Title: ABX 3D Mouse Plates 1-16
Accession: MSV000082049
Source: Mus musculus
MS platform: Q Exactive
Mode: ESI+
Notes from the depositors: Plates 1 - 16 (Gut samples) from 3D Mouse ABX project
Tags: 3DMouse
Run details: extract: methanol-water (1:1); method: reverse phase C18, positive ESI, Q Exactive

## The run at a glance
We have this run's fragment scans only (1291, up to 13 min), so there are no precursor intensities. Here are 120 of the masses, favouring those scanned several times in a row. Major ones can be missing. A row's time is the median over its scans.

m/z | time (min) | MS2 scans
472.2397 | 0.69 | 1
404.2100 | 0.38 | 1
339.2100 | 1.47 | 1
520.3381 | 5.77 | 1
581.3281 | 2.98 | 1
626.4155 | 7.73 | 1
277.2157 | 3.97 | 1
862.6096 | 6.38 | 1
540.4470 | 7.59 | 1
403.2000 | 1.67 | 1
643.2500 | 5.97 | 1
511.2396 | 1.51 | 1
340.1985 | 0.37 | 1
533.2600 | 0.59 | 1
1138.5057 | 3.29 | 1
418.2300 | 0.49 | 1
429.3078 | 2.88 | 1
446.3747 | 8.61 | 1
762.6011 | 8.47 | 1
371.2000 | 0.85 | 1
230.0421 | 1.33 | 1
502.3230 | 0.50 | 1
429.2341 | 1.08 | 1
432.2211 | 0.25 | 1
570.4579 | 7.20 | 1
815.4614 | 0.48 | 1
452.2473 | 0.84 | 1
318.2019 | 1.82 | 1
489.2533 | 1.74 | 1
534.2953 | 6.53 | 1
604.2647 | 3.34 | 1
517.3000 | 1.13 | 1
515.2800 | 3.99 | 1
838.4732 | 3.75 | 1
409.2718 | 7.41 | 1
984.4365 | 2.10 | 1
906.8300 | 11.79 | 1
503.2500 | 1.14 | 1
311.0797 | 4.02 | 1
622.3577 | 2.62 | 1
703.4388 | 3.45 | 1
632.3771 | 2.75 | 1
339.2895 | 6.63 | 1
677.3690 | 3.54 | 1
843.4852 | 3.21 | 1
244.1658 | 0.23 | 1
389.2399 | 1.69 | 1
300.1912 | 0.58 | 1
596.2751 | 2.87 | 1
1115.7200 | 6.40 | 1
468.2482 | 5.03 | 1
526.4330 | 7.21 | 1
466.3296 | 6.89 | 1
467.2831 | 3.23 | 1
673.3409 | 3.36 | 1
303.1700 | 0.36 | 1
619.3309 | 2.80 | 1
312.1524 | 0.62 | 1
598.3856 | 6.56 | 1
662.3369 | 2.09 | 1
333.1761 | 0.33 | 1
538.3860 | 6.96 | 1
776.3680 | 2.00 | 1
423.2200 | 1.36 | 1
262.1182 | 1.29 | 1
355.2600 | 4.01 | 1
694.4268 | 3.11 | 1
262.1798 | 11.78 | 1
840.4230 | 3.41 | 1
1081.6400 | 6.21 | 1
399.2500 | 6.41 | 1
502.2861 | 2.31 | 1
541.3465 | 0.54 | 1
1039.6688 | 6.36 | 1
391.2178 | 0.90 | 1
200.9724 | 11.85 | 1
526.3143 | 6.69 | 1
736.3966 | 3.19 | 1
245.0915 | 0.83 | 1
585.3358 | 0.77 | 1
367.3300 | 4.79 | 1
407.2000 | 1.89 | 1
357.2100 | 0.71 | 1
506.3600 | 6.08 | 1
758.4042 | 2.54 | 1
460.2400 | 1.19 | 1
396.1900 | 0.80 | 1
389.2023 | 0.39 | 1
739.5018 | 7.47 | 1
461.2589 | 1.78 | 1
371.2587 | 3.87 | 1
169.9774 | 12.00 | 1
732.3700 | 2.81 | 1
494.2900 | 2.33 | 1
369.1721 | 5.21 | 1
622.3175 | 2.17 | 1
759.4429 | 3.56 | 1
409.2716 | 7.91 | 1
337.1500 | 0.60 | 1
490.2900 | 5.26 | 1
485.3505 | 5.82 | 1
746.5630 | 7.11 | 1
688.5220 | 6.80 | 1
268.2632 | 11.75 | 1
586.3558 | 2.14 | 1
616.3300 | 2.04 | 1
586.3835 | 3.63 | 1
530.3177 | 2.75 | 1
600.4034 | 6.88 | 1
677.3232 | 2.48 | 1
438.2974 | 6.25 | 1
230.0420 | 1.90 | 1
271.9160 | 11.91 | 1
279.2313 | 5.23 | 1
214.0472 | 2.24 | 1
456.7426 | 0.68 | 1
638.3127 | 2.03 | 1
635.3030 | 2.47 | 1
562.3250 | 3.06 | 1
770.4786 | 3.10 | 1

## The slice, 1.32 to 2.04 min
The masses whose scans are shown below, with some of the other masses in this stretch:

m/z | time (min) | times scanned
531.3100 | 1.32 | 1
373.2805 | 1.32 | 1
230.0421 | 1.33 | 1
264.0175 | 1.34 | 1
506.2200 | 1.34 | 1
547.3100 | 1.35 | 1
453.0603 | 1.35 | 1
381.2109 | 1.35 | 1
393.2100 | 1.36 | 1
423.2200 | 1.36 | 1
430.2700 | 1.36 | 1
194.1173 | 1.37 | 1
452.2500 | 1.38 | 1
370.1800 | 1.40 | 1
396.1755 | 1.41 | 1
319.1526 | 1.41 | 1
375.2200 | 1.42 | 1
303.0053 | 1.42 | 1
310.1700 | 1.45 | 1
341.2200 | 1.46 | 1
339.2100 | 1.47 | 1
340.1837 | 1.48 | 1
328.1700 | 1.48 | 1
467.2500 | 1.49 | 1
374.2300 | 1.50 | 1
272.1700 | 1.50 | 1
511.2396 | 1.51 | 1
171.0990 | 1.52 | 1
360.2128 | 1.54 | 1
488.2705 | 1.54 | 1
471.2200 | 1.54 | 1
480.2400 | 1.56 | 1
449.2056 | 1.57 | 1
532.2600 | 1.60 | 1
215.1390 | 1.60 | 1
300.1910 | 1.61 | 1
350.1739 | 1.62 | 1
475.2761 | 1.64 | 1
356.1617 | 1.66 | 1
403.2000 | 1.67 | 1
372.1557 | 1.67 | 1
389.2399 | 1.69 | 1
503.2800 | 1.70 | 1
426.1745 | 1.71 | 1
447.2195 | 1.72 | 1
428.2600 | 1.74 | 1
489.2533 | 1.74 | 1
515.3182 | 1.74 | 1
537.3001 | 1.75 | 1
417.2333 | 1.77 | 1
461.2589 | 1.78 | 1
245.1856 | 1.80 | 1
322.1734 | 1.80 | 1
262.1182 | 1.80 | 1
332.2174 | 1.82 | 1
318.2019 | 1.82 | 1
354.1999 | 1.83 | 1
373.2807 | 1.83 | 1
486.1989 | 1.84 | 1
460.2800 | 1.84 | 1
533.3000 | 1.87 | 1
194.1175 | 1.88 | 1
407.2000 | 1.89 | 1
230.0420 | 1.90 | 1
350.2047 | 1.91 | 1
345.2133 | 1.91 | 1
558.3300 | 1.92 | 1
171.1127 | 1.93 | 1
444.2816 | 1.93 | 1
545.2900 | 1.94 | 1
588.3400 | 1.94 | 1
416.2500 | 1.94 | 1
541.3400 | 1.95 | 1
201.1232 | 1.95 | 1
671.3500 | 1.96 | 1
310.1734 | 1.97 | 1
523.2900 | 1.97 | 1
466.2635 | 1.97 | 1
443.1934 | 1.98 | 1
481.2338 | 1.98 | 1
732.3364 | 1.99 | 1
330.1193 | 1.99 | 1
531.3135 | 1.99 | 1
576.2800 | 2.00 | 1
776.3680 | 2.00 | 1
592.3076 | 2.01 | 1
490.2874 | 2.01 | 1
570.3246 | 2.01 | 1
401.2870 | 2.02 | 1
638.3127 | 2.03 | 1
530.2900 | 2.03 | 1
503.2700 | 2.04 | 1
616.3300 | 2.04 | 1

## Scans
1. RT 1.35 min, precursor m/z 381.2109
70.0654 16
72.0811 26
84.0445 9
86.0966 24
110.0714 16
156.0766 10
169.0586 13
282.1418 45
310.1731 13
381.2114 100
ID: Ion C16H30N4NaO5+, likely [M+Na]+ of C16H30N4O5; structure open. A better scan would help confirm this. Confidence 0.73.
Peaks:
- 70.0654: C4H8N+
- 72.0811: C4H10N+
- 84.0445: C4H6NO+
- 86.0966: C5H12N+
- 110.0714: C5H8N3+
- 156.0766: C6H10N3O2+
- 169.0586: C5H10N2NaO3+
- 282.1418: C11H21N3NaO4+ loss of C5H9NO
- 310.1731: C13H25N3NaO4+ loss of C3H5NO
- 381.2114: precursor
Chance of each structure for C16H30N4O5 [M+Na]+:
- Ile-Gln-Val, CCC(C)C(N)C(=O)NC(CCC(N)=O)C(=O)NC(C(=O)O)C(C)C: 11%
- other: 89%

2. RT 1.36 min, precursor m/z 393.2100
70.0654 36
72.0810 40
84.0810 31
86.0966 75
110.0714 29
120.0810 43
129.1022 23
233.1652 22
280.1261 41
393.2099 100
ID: Best ion formula, uncertain: C17H30N4NaO5+. Another ion of the same compound would help confirm this. Confidence 0.88.
Peaks:
- 70.0654: C4H8N+
- 72.0810: C4H10N+
- 84.0810: C5H10N+
- 86.0966: C5H12N+
- 110.0714: C5H8N3+
- 120.0810: C8H10N+
- 233.1652: C14H21N2O+ loss of C3H9N2NaO4
- 280.1261: C11H19N3NaO4+ loss of C6H11NO
- 393.2099: precursor

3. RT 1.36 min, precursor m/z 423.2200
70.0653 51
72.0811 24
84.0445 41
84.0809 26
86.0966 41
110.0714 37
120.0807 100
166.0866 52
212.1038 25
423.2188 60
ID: Small ions: 166.0866 C9H12NO2+, 120.0807 C8H10N+, 110.0714 C5H8N3+, 86.0966 C5H12N+, 84.0809 C5H10N+, 84.0445 C4H6NO+, 72.0811 C4H10N+, 70.0653 C4H8N+.

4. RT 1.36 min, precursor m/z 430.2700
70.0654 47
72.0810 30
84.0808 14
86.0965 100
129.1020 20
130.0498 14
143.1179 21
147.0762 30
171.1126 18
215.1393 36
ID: Tentative formulas, best first: C24H36N3O4+ 0.62. If right, neutral C24H35N3O4, [M+H]+. Assuming C24H36N3O4+: assigned product ions: 215.1393 C10H19N2O3+, 171.1126 C8H15N2O2+, 147.0762 C5H11N2O3+, 143.1179 C7H15N2O+, 130.0498 C5H8NO3+, 86.0965 C5H12N+, 84.0808 C5H10N+, 72.0810 C4H10N+, 70.0654 C4H8N+.

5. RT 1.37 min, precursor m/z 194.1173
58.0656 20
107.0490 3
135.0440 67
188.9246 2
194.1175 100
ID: [M]+ of C11H16NO2; best candidate, uncertain: (4-carboxyphenyl)methyl-trimethylazanium, C[N+](C)(C)Cc1ccc(C(=O)O)cc1. Confidence 0.58.
Peaks:
- 58.0656: C3H8N+ loss of C8H8O2
- 107.0490: C7H7O+ loss of C4H9NO
- 135.0440: C8H7O2+ loss of C3H9N
- 194.1175: precursor
Chance of each structure for C11H16NO2 [M]+:
- (4-carboxyphenyl)methyl-trimethylazanium, C[N+](C)(C)Cc1ccc(C(=O)O)cc1: 58%
- (3-carboxyphenyl)methyl-trimethylazanium, C[N+](C)(C)Cc1cccc(C(=O)O)c1: 6%
- other: 36%

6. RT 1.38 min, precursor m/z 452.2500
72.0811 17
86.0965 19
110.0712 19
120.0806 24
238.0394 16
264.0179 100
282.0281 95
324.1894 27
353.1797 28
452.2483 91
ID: Best ion formula, uncertain: C19H35N5NaO6+. A better scan would help confirm this.

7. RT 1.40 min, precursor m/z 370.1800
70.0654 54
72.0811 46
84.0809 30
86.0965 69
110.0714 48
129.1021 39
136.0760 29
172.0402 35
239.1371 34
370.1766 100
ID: Small ions: 136.0760 C8H10NO+, 110.0714 C5H8N3+, 86.0965 C5H12N+, 84.0809 C5H10N+, 72.0811 C4H10N+, 70.0654 C4H8N+.

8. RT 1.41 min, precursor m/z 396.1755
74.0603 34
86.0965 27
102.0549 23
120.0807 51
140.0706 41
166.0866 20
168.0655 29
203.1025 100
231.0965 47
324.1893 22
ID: Tentatively Thr-Glu-Phe, CC(O)C(N)C(=O)NC(CCC(=O)O)C(=O)NC(Cc1ccccc1)C(=O)O or a related isomer (C18H25N3O7, [M+H]+). Confidence 0.67.
Peaks:
- 74.0603: C3H8NO+
- 86.0965: C5H12N+
- 102.0549: C4H8NO2+
- 120.0807: C8H10N+
- 140.0706: C7H10NO2+
- 166.0866: C9H12NO2+
- 168.0655: C8H10NO3+
- 203.1025: C8H15N2O4+ loss of C10H11NO3

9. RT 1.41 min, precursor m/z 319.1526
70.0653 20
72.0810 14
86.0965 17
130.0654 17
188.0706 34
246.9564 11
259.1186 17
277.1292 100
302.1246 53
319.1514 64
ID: Best ion formula, uncertain: C14H19N6O3+. A better scan would help confirm this. Confidence 0.62.
Peaks:
- 70.0653: C4H8N+
- 72.0810: C4H10N+
- 86.0965: C5H12N+
- 130.0654: C9H8N+ loss of C5H11N5O3
- 188.0706: C11H10NO2+ loss of C3H9N5O
- 259.1186: C13H15N4O2+ loss of CH4N2O
- 277.1292: C13H17N4O3+ loss of CH2N2
- 302.1246: C14H16N5O3+ loss of NH3
- 319.1514: precursor

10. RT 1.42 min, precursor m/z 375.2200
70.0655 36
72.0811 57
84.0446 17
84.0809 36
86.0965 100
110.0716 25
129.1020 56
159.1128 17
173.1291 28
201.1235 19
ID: Small ions: 159.1128 C7H15N2O2+, 110.0716 C5H8N3+, 86.0965 C5H12N+, 84.0809 C5H10N+, 84.0446 C4H6NO+, 72.0811 C4H10N+, 70.0655 C4H8N+.

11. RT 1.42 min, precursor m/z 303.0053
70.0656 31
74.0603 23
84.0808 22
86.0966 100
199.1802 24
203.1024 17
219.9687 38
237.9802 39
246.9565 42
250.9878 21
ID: Reads as inorganic or metal-containing ion. Confidence 0.80.

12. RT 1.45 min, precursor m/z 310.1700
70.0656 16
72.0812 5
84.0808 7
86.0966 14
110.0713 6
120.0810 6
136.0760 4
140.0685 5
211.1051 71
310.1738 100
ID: Small ions: 136.0760 C8H10NO+, 120.0810 C8H10N+, 110.0713 C5H8N3+, 86.0966 C5H12N+, 84.0808 C5H10N+, 72.0812 C4H10N+, 70.0656 C4H8N+.

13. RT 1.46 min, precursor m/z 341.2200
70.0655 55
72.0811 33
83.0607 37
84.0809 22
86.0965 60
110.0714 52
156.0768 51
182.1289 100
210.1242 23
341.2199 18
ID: Small ions: 156.0768 C6H10N3O2+, 110.0714 C5H8N3+, 86.0965 C5H12N+, 84.0809 C5H10N+, 83.0607 C4H7N2+, 72.0811 C4H10N+, 70.0655 C4H8N+.

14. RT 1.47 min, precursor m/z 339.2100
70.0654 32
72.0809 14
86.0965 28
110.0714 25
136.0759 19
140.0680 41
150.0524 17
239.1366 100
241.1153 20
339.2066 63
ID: Small ions: 136.0759 C8H10NO+, 110.0714 C5H8N3+, 86.0965 C5H12N+, 72.0809 C4H10N+, 70.0654 C4H8N+.

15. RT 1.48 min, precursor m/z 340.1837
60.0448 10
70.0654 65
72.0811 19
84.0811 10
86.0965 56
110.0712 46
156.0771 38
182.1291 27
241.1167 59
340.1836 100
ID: Ion C14H27N3NaO5+, likely [M+Na]+ of C14H27N3O5; structure open. Confidence 0.71.
Peaks:
- 60.0448: C2H6NO+
- 70.0654: C4H8N+
- 72.0811: C4H10N+
- 84.0811: C5H10N+
- 86.0965: C5H12N+
- 110.0712: C5H8N3+
- 156.0771: C6H10N3O2+ loss of C8H17NaO3
- 182.1291: C9H16N3O+ loss of C5H11NaO4
- 241.1167: C9H18N2NaO4+ loss of C5H9NO
- 340.1836: precursor

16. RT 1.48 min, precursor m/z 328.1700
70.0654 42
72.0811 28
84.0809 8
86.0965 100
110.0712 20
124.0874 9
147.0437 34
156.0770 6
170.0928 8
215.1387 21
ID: Tentative formulas, best first: C15H26N3O3S+ 0.10. Small ions: 156.0770 C6H10N3O2+, 110.0712 C5H8N3+, 86.0965 C5H12N+, 84.0809 C5H10N+, 72.0811 C4H10N+, 70.0654 C4H8N+.

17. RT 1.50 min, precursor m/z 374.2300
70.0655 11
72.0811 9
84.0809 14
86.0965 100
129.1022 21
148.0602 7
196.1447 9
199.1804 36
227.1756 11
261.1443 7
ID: Tentatively Ile-Ile-Glu, CCC(C)C(N)C(=O)NC(C(=O)NC(CCC(=O)O)C(=O)O)C(C)CC or a related isomer (C17H31N3O6, [M+H]+). Confidence 0.51.
Peaks:
- 70.0655: C4H8N+
- 72.0811: C4H10N+
- 84.0809: C5H10N+
- 86.0965: C5H12N+
- 148.0602: C5H10NO4+
- 196.1447: C10H18N3O+ loss of C7H14O5
- 199.1804: C11H23N2O+ loss of C6H9NO5
- 227.1756: C12H23N2O2+ loss of C5H9NO4
- 261.1443: C11H21N2O5+ loss of C6H11NO
Chance of each structure for C17H31N3O6 [M+H]+:
- Ile-Ile-Glu, CCC(C)C(N)C(=O)NC(C(=O)NC(CCC(=O)O)C(=O)O)C(C)CC: 16%
- Leu-Leu-Glu, CC(C)CC(N)C(=O)NC(CC(C)C)C(=O)NC(CCC(=O)O)C(=O)O: 10%
- Ile-Leu-Glu, CCC(C)C(N)C(=O)NC(CC(C)C)C(=O)NC(CCC(=O)O)C(=O)O: 7%
- Leu-Ile-Glu, CCC(C)C(NC(=O)C(N)CC(C)C)C(=O)NC(CCC(=O)O)C(=O)O: 5%
- other: 62%

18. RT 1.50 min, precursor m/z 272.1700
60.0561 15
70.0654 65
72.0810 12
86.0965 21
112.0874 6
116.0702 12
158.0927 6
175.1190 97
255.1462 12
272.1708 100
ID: Small ions: 158.0927 C6H12N3O2+, 72.0810 C4H10N+, 70.0654 C4H8N+.

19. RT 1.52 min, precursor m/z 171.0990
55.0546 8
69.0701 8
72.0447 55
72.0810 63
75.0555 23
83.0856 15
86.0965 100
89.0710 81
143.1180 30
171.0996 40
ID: No confident match or formula.

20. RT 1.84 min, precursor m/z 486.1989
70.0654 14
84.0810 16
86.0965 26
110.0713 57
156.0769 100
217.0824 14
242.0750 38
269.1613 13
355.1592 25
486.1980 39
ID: Best ion formula, uncertain: C18H33N5NaO7S+. Another ion of the same compound would help confirm this. Confidence 0.73.
Peaks:
- 70.0654: C4H8N+
- 84.0810: C5H10N+
- 86.0965: C5H12N+
- 110.0713: C5H8N3+
- 156.0769: C6H10N3O2+
- 217.0824: C8H13N2O5+
- 269.1613: C12H21N4O3+
- 355.1592: C13H24N4NaO6+ loss of C5H9NOS
- 486.1980: precursor

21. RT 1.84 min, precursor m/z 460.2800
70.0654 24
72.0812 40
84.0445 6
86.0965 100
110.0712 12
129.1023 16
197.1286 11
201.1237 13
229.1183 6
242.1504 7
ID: Tentative formulas, best first: C25H38N3O5+ 0.57. If right, neutral C25H37N3O5, [M+H]+. Assuming C25H38N3O5+: fragments: 242.1504 C11H20N3O3+, 229.1183 C10H17N2O4+, 201.1237 C9H17N2O3+, 197.1286 C10H17N2O2+, 110.0712 C5H8N3+, 86.0965 C5H12N+, 84.0445 C4H6NO+, 72.0812 C4H10N+, 70.0654 C4H8N+.

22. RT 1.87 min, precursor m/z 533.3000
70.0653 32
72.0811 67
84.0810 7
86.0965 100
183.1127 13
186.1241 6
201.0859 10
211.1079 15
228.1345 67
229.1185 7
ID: Small ions: 86.0965 C5H12N+, 84.0810 C5H10N+, 72.0811 C4H10N+, 70.0653 C4H8N+.

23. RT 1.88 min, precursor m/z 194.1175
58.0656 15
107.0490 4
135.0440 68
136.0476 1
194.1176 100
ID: [M]+ of C11H16NO2; best candidate, uncertain: (4-carboxyphenyl)methyl-trimethylazanium, C[N+](C)(C)Cc1ccc(C(=O)O)cc1. Confidence 0.58.
Peaks:
- 58.0656: C3H8N+ loss of C8H8O2
- 107.0490: C7H7O+ loss of C4H9NO
- 135.0440: C8H7O2+ loss of C3H9N
- 194.1176: precursor
Chance of each structure for C11H16NO2 [M]+:
- (4-carboxyphenyl)methyl-trimethylazanium, C[N+](C)(C)Cc1ccc(C(=O)O)cc1: 58%
- (3-carboxyphenyl)methyl-trimethylazanium, C[N+](C)(C)Cc1cccc(C(=O)O)c1: 6%
- other: 36%

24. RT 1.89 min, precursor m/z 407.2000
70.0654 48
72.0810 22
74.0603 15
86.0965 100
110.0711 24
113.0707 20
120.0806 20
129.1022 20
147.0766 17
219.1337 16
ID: Tentative formulas, best first: C21H31N2O4S+ 0.37. Small ions: 147.0766 C5H11N2O3+, 120.0806 C8H10N+, 113.0707 C5H9N2O+, 110.0711 C5H8N3+, 86.0965 C5H12N+, 74.0603 C3H8NO+, 72.0810 C4H10N+, 70.0654 C4H8N+.

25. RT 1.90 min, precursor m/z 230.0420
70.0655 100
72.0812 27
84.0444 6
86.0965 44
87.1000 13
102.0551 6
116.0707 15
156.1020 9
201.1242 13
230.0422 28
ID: Best ion formula, uncertain: C10H9NNaO4+. Another ion of the same compound would help confirm this.

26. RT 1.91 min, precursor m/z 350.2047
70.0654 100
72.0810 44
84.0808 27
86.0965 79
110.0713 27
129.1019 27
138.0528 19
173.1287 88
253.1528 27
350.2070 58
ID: Ion C16H29N3NaO4+, likely [M+Na]+ of C16H29N3O4; structure open. Confidence 0.77.
Peaks:
- 70.0654: C4H8N+
- 72.0810: C4H10N+
- 84.0808: C5H10N+
- 86.0965: C5H12N+
- 110.0713: C5H8N3+
- 138.0528: C5H9NNaO2+
- 173.1287: C8H17N2O2+ loss of C8H12NNaO2
- 253.1528: C11H22N2NaO3+ loss of C5H7NO
- 350.2070: precursor

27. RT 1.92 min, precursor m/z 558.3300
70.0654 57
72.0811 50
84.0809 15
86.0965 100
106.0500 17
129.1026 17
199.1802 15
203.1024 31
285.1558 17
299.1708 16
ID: Small ions: 106.0500 C3H8NO3+, 86.0965 C5H12N+, 84.0809 C5H10N+, 72.0811 C4H10N+, 70.0654 C4H8N+.

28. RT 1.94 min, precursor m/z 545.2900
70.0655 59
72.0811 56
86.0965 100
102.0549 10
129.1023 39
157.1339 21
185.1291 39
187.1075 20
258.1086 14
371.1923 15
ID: Ion C23H41N6O9+, likely [M+H]+ of C23H40N6O9; structure open. Confidence 0.82. Class: Polypeptides. A better scan would help confirm this.
Peaks:
- 70.0655: C4H8N+
- 72.0811: C4H10N+
- 86.0965: C5H12N+
- 102.0549: C4H8NO2+
- 157.1339: C8H17N2O+
- 185.1291: C9H17N2O2+
- 187.1075: C8H15N2O3+
- 258.1086: C10H16N3O5+
- 371.1923: C16H27N4O6+ loss of C7H14N2O3

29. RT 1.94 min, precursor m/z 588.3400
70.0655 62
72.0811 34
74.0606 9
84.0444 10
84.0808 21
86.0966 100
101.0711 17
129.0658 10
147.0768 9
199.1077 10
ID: Small ions: 147.0768 C5H11N2O3+, 129.0658 C5H9N2O2+, 101.0711 C4H9N2O+, 86.0966 C5H12N+, 84.0808 C5H10N+, 84.0444 C4H6NO+, 74.0606 C3H8NO+, 72.0811 C4H10N+, 70.0655 C4H8N+.

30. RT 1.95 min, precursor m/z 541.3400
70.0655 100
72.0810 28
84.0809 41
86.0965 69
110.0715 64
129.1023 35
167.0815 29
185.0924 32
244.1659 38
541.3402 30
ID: Small ions: 167.0815 C8H11N2O2+, 110.0715 C5H8N3+, 86.0965 C5H12N+, 84.0809 C5H10N+, 72.0810 C4H10N+, 70.0655 C4H8N+.

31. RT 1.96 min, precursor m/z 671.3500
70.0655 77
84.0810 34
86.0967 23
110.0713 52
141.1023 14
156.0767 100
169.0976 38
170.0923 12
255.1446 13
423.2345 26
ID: Ion C32H47N8O8+, likely [M+H]+ of C32H46N8O8; structure open. Confidence 0.89.
Peaks:
- 70.0655: C4H8N+
- 84.0810: C5H10N+
- 86.0967: C5H12N+
- 110.0713: C5H8N3+
- 141.1023: C7H13N2O+
- 156.0767: C6H10N3O2+
- 169.0976: C8H13N2O2+
- 170.0923: C7H12N3O2+
- 423.2345: C19H31N6O5+
Chance of each structure for C32H46N8O8 [M+H]+:
- CC(NC(=O)C1CCCN1C(=O)C(Cc1ccccc1)NC(=O)C(N)C(C)O)C(=O)NC(C(=O)NC(Cc1cnc[nH]1)C(=O)O)C(C)C (in silico): 11%
- CC(NC(=O)C1CCCN1C(=O)C(NC(=O)C(N)Cc1ccccc1)C(C)O)C(=O)NC(C(=O)NC(Cc1cnc[nH]1)C(=O)O)C(C)C (in silico): 4%
- other: 85%

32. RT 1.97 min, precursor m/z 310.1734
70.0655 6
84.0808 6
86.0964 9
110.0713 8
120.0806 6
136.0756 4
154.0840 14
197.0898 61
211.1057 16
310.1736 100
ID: Ion C13H25N3NaO4+, likely [M+Na]+ of C13H25N3O4; structure open. Confidence 0.90.
Peaks:
- 70.0655: C4H8N+
- 84.0808: C5H10N+
- 86.0964: C5H12N+
- 110.0713: C5H8N3+
- 120.0806: C8H10N+
- 136.0756: C8H10NO+
- 154.0840: C6H13NNaO2+ loss of C7H12N2O2
- 197.0898: C7H14N2NaO3+ loss of C6H11NO
- 211.1057: C8H16N2NaO3+ loss of C5H9NO
- 310.1736: precursor
Chance of each structure for C13H25N3O4 [M+Na]+:
- Ile-Gly-Val, CCC(C)C(N)C(=O)NCC(=O)NC(C(=O)O)C(C)C: 13%
- other: 87%

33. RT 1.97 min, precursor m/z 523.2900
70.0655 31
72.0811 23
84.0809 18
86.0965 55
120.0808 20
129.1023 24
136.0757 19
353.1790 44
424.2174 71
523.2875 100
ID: Small ions: 136.0757 C8H10NO+, 120.0808 C8H10N+, 86.0965 C5H12N+, 84.0809 C5H10N+, 72.0811 C4H10N+, 70.0655 C4H8N+.

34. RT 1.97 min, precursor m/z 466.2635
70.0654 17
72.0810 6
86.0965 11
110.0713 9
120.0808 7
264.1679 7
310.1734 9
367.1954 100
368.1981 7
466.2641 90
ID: Ion C20H37N5NaO6+, likely [M+Na]+ of C20H37N5O6; structure open. Confidence 0.75.
Peaks:
- 70.0654: C4H8N+
- 72.0810: C4H10N+
- 86.0965: C5H12N+
- 110.0713: C5H8N3+
- 120.0808: C8H10N+
- 264.1679: C12H23N3NaO2+
- 367.1954: C15H28N4NaO5+ loss of C5H9NO
- 466.2641: precursor

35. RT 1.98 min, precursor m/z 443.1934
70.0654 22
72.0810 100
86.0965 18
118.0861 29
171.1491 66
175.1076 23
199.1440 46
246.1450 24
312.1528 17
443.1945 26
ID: Best ion formula, uncertain: C17H32N4NaO6S+. Another ion of the same compound would help confirm this. Confidence 0.63.
Peaks:
- 70.0654: C4H8N+
- 72.0810: C4H10N+
- 86.0965: C5H12N+
- 118.0861: C5H12NO2+
- 171.1491: C9H19N2O+
- 175.1076: C7H15N2O3+
- 199.1440: C10H19N2O2+
- 246.1450: C10H20N3O4+ loss of C7H12NNaO2S
- 312.1528: C12H23N3NaO5+ loss of C5H9NOS
- 443.1945: precursor

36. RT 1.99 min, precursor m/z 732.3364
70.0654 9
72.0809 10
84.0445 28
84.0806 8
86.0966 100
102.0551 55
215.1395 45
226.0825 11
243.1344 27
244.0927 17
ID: Best ion formula, uncertain: C30H50N7O14+. Confidence 0.67.
Peaks:
- 70.0654: C4H8N+
- 72.0809: C4H10N+
- 84.0445: C4H6NO+
- 84.0806: C5H10N+
- 86.0966: C5H12N+
- 102.0551: C4H8NO2+
- 215.1395: C10H19N2O3+
- 226.0825: C9H12N3O4+
- 244.0927: C9H14N3O5+

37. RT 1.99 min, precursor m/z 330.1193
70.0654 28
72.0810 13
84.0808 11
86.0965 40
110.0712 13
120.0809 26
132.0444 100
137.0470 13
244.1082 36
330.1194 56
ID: Tentative formulas, best first: C15H16N5O4+ 0.88. If right, neutral C15H15N5O4, [M+H]+. Assuming C15H16N5O4+: assigned ions: 244.1082 C13H14N3O2+, 132.0444 C8H6NO+, 120.0809 C8H10N+, 110.0712 C5H8N3+, 84.0808 C5H10N+, 72.0810 C4H10N+, 70.0654 C4H8N+.

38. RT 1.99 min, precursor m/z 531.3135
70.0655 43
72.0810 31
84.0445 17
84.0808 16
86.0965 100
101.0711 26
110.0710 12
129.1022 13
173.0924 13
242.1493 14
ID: Best ion formula, uncertain: C23H43N6O8+. Confidence 0.65.
Peaks:
- 70.0655: C4H8N+
- 72.0810: C4H10N+
- 84.0445: C4H6NO+
- 84.0808: C5H10N+
- 86.0965: C5H12N+
- 101.0711: C4H9N2O+
- 110.0710: C5H8N3+
- 173.0924: C7H13N2O3+
- 242.1493: C11H20N3O3+

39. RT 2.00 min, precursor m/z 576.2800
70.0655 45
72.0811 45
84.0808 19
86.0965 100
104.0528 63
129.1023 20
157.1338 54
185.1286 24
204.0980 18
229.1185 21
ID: Best ion formula, uncertain: C23H42N7O8S+. Confidence 0.69.
Peaks:
- 70.0655: C4H8N+
- 72.0811: C4H10N+
- 84.0808: C5H10N+
- 86.0965: C5H12N+
- 104.0528: C4H10NS+
- 157.1338: C8H17N2O+
- 185.1286: C9H17N2O2+
- 204.0980: C7H14N3O4+
- 229.1185: C10H17N2O4+

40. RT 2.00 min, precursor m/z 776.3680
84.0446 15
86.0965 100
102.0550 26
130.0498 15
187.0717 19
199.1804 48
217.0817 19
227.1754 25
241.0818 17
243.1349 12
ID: Small ions: 130.0498 C5H8NO3+, 102.0550 C4H8NO2+, 86.0965 C5H12N+, 84.0446 C4H6NO+.

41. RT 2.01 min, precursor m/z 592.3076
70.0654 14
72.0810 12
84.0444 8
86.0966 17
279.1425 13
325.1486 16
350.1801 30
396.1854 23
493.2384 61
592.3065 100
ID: Best ion formula, uncertain: C25H43N7NaO8+. Confidence 0.59.
Peaks:
- 70.0654: C4H8N+
- 72.0810: C4H10N+
- 84.0444: C4H6NO+
- 86.0966: C5H12N+
- 325.1486: C12H22N4NaO5+
- 493.2384: C20H34N6NaO7+ loss of C5H9NO
- 592.3065: precursor

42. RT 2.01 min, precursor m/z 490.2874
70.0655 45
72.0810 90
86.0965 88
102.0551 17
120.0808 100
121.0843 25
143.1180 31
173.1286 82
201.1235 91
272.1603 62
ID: Best ion formula, uncertain: C21H40N5O8+. Another ion of the same compound would help confirm this. Confidence 0.74.
Peaks:
- 70.0655: C4H8N+
- 72.0810: C4H10N+
- 86.0965: C5H12N+
- 102.0551: C4H8NO2+
- 120.0808: C8H10N+
- 143.1180: C7H15N2O+
- 173.1286: C8H17N2O2+
- 201.1235: C9H17N2O3+
- 272.1603: C12H22N3O4+

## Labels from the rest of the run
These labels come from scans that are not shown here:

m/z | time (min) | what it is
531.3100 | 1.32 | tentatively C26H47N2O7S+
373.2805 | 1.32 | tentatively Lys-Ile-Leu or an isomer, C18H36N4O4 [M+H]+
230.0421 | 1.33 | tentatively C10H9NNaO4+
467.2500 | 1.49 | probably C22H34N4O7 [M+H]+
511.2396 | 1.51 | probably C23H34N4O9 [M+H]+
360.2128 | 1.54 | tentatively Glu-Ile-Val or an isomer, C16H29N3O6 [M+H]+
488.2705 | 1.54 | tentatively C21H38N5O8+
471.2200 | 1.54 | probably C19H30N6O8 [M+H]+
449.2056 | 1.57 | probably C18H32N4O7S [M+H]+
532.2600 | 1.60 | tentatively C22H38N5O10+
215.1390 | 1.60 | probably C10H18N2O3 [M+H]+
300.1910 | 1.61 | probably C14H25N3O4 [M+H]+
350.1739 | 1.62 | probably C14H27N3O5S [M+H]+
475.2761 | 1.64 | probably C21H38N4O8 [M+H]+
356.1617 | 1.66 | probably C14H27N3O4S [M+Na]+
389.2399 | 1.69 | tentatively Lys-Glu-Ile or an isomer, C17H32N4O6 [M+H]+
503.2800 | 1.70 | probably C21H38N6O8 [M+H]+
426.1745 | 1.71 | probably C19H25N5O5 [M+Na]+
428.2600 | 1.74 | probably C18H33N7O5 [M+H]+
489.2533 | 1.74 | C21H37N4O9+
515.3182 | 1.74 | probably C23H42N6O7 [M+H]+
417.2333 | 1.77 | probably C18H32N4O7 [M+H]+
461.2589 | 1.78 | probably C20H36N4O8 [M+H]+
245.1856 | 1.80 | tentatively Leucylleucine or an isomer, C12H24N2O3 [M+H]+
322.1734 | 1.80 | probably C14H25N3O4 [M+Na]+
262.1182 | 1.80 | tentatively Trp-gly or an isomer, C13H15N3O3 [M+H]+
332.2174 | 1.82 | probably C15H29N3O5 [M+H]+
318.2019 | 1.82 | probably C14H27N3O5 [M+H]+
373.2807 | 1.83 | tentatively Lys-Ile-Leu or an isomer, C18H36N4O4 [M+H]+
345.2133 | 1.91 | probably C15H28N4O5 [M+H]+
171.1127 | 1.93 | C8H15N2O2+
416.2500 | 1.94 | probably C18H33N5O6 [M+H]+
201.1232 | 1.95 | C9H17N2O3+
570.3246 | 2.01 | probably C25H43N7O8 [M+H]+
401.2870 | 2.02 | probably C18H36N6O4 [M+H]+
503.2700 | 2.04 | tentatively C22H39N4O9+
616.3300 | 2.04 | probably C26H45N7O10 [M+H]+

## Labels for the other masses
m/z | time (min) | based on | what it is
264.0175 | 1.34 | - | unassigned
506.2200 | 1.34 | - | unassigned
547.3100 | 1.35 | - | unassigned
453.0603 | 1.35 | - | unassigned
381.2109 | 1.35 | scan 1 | probably C16H30N4O5 [M+Na]+
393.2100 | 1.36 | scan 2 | tentatively C17H30N4NaO5+
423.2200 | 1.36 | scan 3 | unassigned
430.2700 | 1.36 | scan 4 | unassigned
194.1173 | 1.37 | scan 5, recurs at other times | tentatively (4-carboxyphenyl)methyl-trimethylazanium, C11H16NO2 [M]+, usually a lab contaminant (perhaps background, or a peak's tail)
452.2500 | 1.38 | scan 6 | tentatively C19H35N5NaO6+
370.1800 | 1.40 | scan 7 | unassigned
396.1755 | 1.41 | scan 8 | tentatively Thr-Glu-Phe or an isomer, C18H25N3O7 [M+H]+
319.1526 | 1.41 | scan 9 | tentatively C14H19N6O3+
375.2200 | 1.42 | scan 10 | unassigned
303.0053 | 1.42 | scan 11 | probably an inorganic or metal-containing ion
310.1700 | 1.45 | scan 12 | unassigned
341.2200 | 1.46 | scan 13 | unassigned
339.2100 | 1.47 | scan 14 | unassigned
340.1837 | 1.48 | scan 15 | probably C14H27N3O5 [M+Na]+
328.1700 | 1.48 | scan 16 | unassigned
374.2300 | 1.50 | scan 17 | tentatively Ile-Ile-Glu or an isomer, C17H31N3O6 [M+H]+
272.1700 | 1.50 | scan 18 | unassigned
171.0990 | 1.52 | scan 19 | unassigned
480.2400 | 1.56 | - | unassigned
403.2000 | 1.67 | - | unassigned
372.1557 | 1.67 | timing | probably [M+Na]+ of the molecule that gives 350.1739 (C14H27N3O5S)
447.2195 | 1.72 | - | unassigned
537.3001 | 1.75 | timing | probably [M+Na]+ of the molecule that gives 515.3182 (C23H42N6O7)
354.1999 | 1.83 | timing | probably [M+Na]+ of the molecule that gives 332.2174 (C15H29N3O5)
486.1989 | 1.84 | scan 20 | tentatively C18H33N5NaO7S+
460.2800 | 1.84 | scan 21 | unassigned
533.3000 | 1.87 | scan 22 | unassigned
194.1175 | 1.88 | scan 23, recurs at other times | tentatively (4-carboxyphenyl)methyl-trimethylazanium, C11H16NO2 [M]+, usually a lab contaminant (perhaps background, or a peak's tail)
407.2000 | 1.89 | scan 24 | unassigned
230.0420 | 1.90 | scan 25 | tentatively C10H9NNaO4+
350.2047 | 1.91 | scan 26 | probably C16H29N3O4 [M+Na]+
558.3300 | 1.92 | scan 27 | unassigned
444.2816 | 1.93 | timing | probably [M+H]+ of the molecule that gives 466.2635 (C20H37N5O6)
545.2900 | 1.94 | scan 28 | probably C23H40N6O9 [M+H]+
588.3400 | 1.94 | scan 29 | unassigned
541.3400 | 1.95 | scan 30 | unassigned
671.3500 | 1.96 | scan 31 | probably C32H46N8O8 [M+H]+
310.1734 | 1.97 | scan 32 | probably C13H25N3O4 [M+Na]+
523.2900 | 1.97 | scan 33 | unassigned
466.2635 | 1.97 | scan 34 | probably C20H37N5O6 [M+Na]+
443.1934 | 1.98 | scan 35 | tentatively C17H32N4NaO6S+
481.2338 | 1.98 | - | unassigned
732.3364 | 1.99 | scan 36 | tentatively C30H50N7O14+
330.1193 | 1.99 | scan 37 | unassigned
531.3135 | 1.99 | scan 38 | tentatively C23H43N6O8+
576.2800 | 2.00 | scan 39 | tentatively C23H42N7O8S+
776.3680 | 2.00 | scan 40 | unassigned
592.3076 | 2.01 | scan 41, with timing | probably [M+Na]+ of the molecule that gives 570.3246 (C25H43N7O8)
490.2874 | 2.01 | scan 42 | tentatively C21H40N5O8+
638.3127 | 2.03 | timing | probably [M+Na]+ of the molecule that gives 616.3300 (C26H45N7O10)
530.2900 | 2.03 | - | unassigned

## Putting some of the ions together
- At 1.62 min, 2 masses probably come from one molecule, C14H27N3O5S: 350.1739 [M+H]+ and 372.1557 [M+Na]+.
- At 1.74 min, 2 masses probably come from one molecule, C23H42N6O7: 515.3182 [M+H]+ and 537.3001 [M+Na]+.
- At 1.82 min, 2 masses probably come from one molecule, C15H29N3O5: 332.2174 [M+H]+ and 354.1999 [M+Na]+.
- At 1.97 min, 2 masses probably come from one molecule, C20H37N5O6: 466.2635 [M+Na]+ and 444.2816 [M+H]+.
- At 2.01 min, 2 masses probably come from one molecule, C25H43N7O8: 570.3246 [M+H]+ and 592.3076 [M+Na]+.
- At 2.04 min, 2 masses probably come from one molecule, C26H45N7O10: 616.3300 [M+H]+ and 638.3127 [M+Na]+.